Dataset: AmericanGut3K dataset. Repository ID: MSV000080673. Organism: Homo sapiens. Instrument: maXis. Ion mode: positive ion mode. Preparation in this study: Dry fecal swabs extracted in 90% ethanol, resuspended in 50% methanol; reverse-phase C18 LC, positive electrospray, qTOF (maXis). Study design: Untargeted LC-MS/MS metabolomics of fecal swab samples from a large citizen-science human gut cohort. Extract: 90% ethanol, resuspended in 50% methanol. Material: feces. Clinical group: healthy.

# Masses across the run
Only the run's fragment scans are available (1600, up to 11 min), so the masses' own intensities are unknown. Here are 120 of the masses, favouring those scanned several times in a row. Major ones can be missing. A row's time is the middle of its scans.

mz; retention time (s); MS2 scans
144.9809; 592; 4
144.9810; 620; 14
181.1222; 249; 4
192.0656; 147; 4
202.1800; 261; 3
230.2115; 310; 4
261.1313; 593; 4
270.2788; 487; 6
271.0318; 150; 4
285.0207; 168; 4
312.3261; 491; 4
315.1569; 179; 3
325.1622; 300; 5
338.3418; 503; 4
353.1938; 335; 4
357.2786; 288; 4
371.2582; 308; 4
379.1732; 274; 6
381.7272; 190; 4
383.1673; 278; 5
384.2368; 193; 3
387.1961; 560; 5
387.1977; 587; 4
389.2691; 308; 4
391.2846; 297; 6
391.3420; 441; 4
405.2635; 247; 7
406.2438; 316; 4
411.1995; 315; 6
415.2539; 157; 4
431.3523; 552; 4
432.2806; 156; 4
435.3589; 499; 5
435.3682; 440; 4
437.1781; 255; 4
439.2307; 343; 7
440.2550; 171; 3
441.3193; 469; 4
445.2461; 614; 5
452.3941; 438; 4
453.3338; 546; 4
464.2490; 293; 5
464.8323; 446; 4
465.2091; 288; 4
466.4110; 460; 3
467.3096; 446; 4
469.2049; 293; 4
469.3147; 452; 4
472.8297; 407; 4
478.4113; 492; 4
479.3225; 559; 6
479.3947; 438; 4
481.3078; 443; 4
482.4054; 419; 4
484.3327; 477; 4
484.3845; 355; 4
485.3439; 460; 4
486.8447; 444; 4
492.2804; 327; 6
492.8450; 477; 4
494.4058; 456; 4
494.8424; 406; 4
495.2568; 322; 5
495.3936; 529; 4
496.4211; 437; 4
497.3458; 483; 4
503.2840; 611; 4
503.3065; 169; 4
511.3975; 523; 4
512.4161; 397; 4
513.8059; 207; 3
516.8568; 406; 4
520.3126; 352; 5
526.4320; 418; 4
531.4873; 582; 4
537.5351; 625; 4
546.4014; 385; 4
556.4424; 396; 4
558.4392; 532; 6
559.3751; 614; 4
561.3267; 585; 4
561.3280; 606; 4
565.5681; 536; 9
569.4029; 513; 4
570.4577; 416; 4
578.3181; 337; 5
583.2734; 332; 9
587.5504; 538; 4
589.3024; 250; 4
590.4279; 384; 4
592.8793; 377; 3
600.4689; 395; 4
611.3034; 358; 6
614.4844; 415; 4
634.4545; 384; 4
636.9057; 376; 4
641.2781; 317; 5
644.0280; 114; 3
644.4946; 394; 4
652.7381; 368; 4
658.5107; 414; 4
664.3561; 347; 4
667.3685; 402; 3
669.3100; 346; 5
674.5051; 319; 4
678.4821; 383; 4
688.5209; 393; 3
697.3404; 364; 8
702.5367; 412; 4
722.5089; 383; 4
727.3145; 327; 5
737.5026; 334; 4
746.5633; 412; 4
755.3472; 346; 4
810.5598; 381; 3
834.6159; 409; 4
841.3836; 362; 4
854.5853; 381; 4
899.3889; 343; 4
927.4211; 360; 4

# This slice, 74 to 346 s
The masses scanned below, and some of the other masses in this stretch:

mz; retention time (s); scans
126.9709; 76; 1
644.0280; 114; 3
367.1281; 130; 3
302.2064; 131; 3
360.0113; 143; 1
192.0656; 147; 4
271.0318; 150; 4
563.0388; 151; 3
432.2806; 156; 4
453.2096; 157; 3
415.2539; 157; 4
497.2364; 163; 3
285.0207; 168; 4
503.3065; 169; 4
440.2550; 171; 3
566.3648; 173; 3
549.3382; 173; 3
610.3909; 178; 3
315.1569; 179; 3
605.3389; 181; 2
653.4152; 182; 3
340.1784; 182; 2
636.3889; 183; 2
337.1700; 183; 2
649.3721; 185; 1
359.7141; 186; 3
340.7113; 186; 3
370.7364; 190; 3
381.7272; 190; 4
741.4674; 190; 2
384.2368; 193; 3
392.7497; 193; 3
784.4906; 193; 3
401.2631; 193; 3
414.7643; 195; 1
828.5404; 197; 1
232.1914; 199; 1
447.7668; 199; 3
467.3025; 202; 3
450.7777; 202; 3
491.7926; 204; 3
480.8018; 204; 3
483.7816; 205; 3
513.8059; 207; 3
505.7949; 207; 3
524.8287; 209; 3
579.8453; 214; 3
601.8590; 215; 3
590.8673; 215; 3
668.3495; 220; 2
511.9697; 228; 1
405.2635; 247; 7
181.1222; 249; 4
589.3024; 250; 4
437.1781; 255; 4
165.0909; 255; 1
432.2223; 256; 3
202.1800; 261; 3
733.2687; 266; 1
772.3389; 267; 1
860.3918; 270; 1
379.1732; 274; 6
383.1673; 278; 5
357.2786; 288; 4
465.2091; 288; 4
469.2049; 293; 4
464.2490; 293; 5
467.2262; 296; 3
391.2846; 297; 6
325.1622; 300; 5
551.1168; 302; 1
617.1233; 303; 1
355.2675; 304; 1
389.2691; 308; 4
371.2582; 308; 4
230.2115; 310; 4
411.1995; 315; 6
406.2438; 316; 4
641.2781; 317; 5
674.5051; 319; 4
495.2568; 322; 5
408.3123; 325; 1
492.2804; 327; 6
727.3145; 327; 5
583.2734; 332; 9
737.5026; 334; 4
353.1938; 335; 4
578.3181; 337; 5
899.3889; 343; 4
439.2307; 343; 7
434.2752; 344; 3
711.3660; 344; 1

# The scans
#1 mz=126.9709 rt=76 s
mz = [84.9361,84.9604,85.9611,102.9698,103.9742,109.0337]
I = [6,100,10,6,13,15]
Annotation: Mass differences fit C2H2O to 84.9604. Best ion formula, uncertain: C2H5ClO2P+.

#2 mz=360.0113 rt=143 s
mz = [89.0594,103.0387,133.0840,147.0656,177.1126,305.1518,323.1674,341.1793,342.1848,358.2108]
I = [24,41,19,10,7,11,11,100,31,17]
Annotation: Low-mass fragments fit 103.0387 C4H7O3+, 89.0594 C4H9O2+. Possible markers: 89.0594 (polyethylene glycol unit).

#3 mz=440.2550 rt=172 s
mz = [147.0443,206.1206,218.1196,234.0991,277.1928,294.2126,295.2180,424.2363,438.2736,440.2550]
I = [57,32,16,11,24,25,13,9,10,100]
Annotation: Assigned product ions: 277.1928 C21H25+, 147.0443 C9H7O2+. Best ion formula, uncertain: C25H34N3O4+.

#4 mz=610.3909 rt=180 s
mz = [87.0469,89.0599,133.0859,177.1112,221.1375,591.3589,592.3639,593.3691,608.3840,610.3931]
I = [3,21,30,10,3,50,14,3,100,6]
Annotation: Low-mass fragments fit 133.0859 C6H13O3+, 89.0599 C4H9O2+. Possible markers: 133.0859 (polyethylene glycol unit), 89.0599 (polyethylene glycol unit).

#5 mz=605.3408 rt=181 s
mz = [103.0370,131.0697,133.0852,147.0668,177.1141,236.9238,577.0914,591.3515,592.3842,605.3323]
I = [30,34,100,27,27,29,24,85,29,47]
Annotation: Best ion formula, uncertain: C26H53O15+. A better scan would help confirm this. Much of the strong signal is not assigned to this ion.

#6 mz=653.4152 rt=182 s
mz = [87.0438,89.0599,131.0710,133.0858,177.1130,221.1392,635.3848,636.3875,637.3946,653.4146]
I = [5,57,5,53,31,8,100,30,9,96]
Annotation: Low-mass fragments fit 89.0599 C4H9O2+, 87.0438 C4H7O2+. Possible markers: 89.0599 (polyethylene glycol unit).

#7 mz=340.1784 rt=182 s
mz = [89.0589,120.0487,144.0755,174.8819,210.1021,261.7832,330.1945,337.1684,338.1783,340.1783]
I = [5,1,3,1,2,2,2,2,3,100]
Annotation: Low-mass fragments fit 144.0755 C5H10N3O2+, 89.0589 C4H9O2+. Possible markers: 89.0589 (polyethylene glycol unit).

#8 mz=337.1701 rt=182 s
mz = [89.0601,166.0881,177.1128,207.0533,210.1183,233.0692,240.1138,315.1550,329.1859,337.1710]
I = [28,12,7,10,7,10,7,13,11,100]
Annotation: Low-mass fragments fit 89.0601 C4H9O2+. Possible markers: 89.0601 (polyethylene glycol unit).

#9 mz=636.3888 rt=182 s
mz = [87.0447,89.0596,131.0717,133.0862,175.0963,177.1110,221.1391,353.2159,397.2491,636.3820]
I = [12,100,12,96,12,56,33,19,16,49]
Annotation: Low-mass fragments fit 133.0862 C6H13O3+, 89.0596 C4H9O2+, 87.0447 C4H7O2+. Possible markers: 133.0862 (polyethylene glycol unit), 89.0596 (polyethylene glycol unit).

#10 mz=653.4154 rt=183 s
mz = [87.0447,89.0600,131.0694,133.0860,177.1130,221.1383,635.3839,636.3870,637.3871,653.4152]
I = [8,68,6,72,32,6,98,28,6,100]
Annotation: Low-mass fragments fit 133.0860 C6H13O3+, 89.0600 C4H9O2+, 87.0447 C4H7O2+. Possible markers: 133.0860 (polyethylene glycol unit), 89.0600 (polyethylene glycol unit).

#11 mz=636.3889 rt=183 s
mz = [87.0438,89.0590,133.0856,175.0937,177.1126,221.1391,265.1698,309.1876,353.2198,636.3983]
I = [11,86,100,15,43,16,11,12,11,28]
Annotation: Low-mass fragments fit 89.0590 C4H9O2+, 87.0438 C4H7O2+. Possible markers: 89.0590 (polyethylene glycol unit).

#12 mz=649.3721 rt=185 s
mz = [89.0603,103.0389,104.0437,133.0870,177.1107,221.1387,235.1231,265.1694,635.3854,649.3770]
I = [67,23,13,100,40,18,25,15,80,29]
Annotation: Low-mass fragments fit 103.0389 C4H7O3+, 89.0603 C4H9O2+. Possible markers: 89.0603 (polyethylene glycol unit).

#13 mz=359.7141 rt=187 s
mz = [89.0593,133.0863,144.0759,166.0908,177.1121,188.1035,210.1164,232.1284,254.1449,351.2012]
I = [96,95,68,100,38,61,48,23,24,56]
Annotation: Low-mass fragments fit 144.0759 C5H10N3O2+, 133.0863 C6H13O3+, 89.0593 C4H9O2+. Possible markers: 133.0863 (polyethylene glycol unit), 89.0593 (polyethylene glycol unit).

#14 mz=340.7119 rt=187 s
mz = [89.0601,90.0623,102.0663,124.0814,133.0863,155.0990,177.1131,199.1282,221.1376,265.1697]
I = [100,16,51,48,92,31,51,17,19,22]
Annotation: Low-mass fragments fit 133.0863 C6H13O3+, 89.0601 C4H9O2+. Possible markers: 133.0863 (polyethylene glycol unit), 89.0601 (polyethylene glycol unit).

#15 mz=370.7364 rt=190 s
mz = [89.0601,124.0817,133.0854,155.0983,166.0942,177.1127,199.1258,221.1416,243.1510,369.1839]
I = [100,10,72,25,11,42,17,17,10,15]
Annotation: Low-mass fragments fit 89.0601 C4H9O2+. Possible markers: 89.0601 (polyethylene glycol unit).

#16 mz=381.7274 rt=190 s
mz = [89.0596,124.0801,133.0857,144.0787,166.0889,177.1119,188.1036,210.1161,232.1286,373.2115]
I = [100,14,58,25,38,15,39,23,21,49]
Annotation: Low-mass fragments fit 89.0596 C4H9O2+. Possible markers: 89.0596 (polyethylene glycol unit).

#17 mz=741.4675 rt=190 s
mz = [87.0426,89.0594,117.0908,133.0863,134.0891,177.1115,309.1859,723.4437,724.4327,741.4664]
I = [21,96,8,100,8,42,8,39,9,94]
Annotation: Low-mass fragments fit 133.0863 C6H13O3+, 89.0594 C4H9O2+. Possible markers: 133.0863 (polyethylene glycol unit), 89.0594 (polyethylene glycol unit).

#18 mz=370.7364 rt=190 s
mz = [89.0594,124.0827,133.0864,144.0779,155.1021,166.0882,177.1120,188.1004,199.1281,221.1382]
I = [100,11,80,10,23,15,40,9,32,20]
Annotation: Low-mass fragments fit 133.0864 C6H13O3+, 89.0594 C4H9O2+. Possible markers: 133.0864 (polyethylene glycol unit), 89.0594 (polyethylene glycol unit).

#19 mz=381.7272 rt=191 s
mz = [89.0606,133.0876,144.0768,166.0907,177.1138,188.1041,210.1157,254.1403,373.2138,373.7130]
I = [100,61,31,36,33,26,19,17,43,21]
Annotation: Low-mass fragments fit 89.0606 C4H9O2+. Possible markers: 89.0606 (polyethylene glycol unit).

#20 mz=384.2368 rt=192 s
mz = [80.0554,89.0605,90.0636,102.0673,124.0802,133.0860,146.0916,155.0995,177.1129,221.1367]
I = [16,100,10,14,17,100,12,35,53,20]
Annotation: Best ion formula, uncertain: C20H34NO6+. A better scan would help confirm this.

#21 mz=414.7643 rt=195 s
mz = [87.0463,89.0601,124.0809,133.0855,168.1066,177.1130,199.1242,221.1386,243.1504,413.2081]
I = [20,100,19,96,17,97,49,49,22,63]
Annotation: Low-mass fragments fit 89.0601 C4H9O2+. Possible markers: 89.0601 (polyethylene glycol unit).

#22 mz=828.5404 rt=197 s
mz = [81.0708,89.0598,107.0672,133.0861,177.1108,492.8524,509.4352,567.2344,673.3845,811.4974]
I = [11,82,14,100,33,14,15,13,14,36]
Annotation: Low-mass fragments fit 133.0861 C6H13O3+, 89.0598 C4H9O2+. Possible markers: 133.0861 (polyethylene glycol unit), 89.0598 (polyethylene glycol unit).

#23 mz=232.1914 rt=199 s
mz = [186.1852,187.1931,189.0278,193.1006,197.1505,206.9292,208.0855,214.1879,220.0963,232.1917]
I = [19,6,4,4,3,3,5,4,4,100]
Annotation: Mass differences fit CH2O2 to 186.1852. Composition C12H26NO3+; not identified further. A better scan would help confirm this.

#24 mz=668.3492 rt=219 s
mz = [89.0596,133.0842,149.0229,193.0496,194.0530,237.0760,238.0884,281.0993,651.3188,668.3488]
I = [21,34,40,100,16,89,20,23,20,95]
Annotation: Mass differences fit NH3 to 651.3188. Ion C30H54NO15+, likely [M+NH4]+ of C30H50O15; structure open. Likely class: Benzene and substituted derivatives. A better scan would help confirm this.

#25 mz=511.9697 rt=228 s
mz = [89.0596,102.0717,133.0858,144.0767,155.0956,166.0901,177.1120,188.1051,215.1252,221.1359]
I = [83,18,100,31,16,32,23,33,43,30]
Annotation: Low-mass fragments fit 89.0596 C4H9O2+. Possible markers: 89.0596 (polyethylene glycol unit).

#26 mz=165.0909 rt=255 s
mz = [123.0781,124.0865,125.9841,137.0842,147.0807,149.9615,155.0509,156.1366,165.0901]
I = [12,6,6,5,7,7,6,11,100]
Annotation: Mass differences fit H2O to 147.0807. Best ion formula, uncertain: C10H13O2+.

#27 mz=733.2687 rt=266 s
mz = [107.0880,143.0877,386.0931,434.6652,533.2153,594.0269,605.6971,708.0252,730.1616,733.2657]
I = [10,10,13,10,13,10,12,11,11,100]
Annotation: Best ion formula, uncertain: C34H46NaO16+. A better scan would help confirm this.

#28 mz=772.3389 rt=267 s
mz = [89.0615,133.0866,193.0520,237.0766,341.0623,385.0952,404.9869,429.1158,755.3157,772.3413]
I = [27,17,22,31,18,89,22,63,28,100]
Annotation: Low-mass fragments fit 133.0866 C6H13O3+. Possible markers: 133.0866 (polyethylene glycol unit).

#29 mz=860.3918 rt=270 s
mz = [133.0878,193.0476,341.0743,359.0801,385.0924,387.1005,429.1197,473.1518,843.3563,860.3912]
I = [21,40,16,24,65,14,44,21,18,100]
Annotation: Unassigned.

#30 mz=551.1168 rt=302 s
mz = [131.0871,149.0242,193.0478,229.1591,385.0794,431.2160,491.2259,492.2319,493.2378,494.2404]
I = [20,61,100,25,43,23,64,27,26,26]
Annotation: Best ion formula, uncertain: C28H23O12+. A better scan would help confirm this.

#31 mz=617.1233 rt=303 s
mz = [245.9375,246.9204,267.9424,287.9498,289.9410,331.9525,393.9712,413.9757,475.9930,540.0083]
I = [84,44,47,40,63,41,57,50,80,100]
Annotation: Likely inorganic or metal-containing ion.

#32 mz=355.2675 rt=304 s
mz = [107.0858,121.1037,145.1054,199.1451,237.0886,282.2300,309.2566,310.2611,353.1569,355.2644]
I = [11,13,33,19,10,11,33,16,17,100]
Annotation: Low-mass fragments fit 107.0858 C8H11+.

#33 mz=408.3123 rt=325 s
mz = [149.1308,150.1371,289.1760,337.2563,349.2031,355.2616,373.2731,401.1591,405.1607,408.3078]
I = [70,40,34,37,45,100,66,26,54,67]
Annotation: Mass differences fit H2O + NH3 to 373.2731. Best ion formula, uncertain: C24H42NO4+. Much of the strong signal is not assigned to this ion.

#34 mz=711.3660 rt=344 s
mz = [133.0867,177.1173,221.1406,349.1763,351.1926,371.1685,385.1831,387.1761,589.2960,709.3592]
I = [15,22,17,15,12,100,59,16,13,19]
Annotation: Low-mass fragments fit 133.0867 C6H13O3+. Possible markers: 133.0867 (polyethylene glycol unit).

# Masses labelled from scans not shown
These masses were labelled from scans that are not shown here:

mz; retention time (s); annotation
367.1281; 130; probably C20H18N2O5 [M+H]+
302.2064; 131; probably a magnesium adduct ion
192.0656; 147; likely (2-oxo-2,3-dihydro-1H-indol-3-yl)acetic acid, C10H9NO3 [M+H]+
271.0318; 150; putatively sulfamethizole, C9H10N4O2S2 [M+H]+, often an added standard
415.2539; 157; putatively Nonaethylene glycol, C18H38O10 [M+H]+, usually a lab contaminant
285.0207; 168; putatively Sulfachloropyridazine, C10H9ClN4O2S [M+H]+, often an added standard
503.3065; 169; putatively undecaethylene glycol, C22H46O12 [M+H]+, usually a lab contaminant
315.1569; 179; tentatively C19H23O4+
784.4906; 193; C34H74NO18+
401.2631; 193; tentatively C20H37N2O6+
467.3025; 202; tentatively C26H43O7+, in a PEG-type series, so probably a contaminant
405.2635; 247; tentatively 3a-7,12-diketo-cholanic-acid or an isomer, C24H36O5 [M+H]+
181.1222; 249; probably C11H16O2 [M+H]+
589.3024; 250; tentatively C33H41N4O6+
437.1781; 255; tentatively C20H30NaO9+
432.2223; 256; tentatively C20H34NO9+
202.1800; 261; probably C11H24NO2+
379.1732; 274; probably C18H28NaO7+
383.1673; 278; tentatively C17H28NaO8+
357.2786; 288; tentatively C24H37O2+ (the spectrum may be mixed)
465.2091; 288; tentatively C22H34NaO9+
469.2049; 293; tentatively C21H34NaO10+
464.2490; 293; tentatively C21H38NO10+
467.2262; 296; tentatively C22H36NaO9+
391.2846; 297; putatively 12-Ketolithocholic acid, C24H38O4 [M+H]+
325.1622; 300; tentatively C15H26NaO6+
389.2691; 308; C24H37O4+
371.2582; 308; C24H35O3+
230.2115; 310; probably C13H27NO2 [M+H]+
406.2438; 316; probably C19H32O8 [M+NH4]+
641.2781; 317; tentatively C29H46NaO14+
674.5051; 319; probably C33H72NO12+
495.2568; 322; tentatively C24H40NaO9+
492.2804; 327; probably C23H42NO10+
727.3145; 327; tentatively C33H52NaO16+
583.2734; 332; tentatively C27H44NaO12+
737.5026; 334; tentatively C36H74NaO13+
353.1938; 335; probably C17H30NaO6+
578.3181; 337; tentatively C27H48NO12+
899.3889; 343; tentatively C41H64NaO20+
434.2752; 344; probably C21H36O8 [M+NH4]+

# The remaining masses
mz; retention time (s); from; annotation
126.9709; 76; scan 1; tentatively C2H5ClO2P+
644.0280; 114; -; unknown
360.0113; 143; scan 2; unknown
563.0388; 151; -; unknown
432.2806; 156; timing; probably [M+NH4]+ of the molecule that gives 415.2539 (putatively Nonaethylene glycol), usually a lab contaminant
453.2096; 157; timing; probably [M+K]+ of the molecule that gives 415.2539 (putatively Nonaethylene glycol), usually a lab contaminant
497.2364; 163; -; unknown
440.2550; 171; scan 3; tentatively C25H34N3O4+
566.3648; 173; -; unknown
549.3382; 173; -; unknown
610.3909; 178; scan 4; unknown
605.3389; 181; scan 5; tentatively C26H53O15+ (the spectrum may be mixed)
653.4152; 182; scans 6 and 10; unknown
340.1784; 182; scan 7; unknown
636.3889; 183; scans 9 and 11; unknown
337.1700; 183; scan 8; unknown
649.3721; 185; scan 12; unknown
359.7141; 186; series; probably an ethoxylated polymer, one of a series 44.026 Da apart in neutral mass
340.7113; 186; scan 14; unknown
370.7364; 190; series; probably an ethoxylated polymer, one of a series 44.026 Da apart in neutral mass
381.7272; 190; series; probably an ethoxylated polymer, one of a series 44.026 Da apart in neutral mass
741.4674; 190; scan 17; unknown
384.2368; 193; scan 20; tentatively C20H34NO6+
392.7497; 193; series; probably an ethoxylated polymer, one of a series 44.026 Da apart in neutral mass
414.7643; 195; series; probably an ethoxylated polymer, one of a series 44.026 Da apart in neutral mass
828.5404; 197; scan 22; unknown
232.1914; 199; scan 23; probably C12H26NO3+
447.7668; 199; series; probably an ethoxylated polymer, one of a series 44.026 Da apart in neutral mass
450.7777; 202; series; probably an ethoxylated polymer, one of a series 44.026 Da apart in neutral mass
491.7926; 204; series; probably an ethoxylated polymer, one of a series 44.026 Da apart in neutral mass
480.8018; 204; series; probably an ethoxylated polymer, one of a series 44.026 Da apart in neutral mass
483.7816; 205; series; probably an ethoxylated polymer, one of a series 44.026 Da apart in neutral mass
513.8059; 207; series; probably an ethoxylated polymer, one of a series 44.026 Da apart in neutral mass
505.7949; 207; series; probably an ethoxylated polymer, one of a series 44.026 Da apart in neutral mass
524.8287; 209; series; probably an ethoxylated polymer, one of a series 44.026 Da apart in neutral mass
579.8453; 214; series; probably an ethoxylated polymer, one of a series 44.026 Da apart in neutral mass
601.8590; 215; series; probably an ethoxylated polymer, one of a series 44.026 Da apart in neutral mass
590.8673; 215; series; probably an ethoxylated polymer, one of a series 44.026 Da apart in neutral mass
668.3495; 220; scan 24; probably C30H50O15 [M+NH4]+
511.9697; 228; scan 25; unknown
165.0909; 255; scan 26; tentatively C10H13O2+
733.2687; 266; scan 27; tentatively C34H46NaO16+
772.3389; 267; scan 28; unknown
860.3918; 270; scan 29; unknown
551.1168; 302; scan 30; tentatively C28H23O12+
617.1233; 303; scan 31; probably an inorganic or metal-containing ion
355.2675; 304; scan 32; unknown
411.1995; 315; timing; probably [M+Na]+ of the molecule that gives 406.2438 (C19H32O8)
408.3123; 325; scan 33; tentatively C24H42NO4+ (the spectrum may be mixed)
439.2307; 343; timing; probably [M+Na]+ of the molecule that gives 434.2752 (C21H36O8)
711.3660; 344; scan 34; unknown

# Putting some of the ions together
- At 157 s, 3 masses probably come from one molecule, putatively Nonaethylene glycol (C18H38O10), usually a lab contaminant: 415.2539 [M+H]+, 432.2806 [M+NH4]+ and 453.2096 [M+K]+.
- At 316 s, 2 masses probably come from one molecule, C19H32O8: 406.2438 [M+NH4]+ and 411.1995 [M+Na]+.
- At 344 s, 2 masses probably come from one molecule, C21H36O8: 434.2752 [M+NH4]+ and 439.2307 [M+Na]+.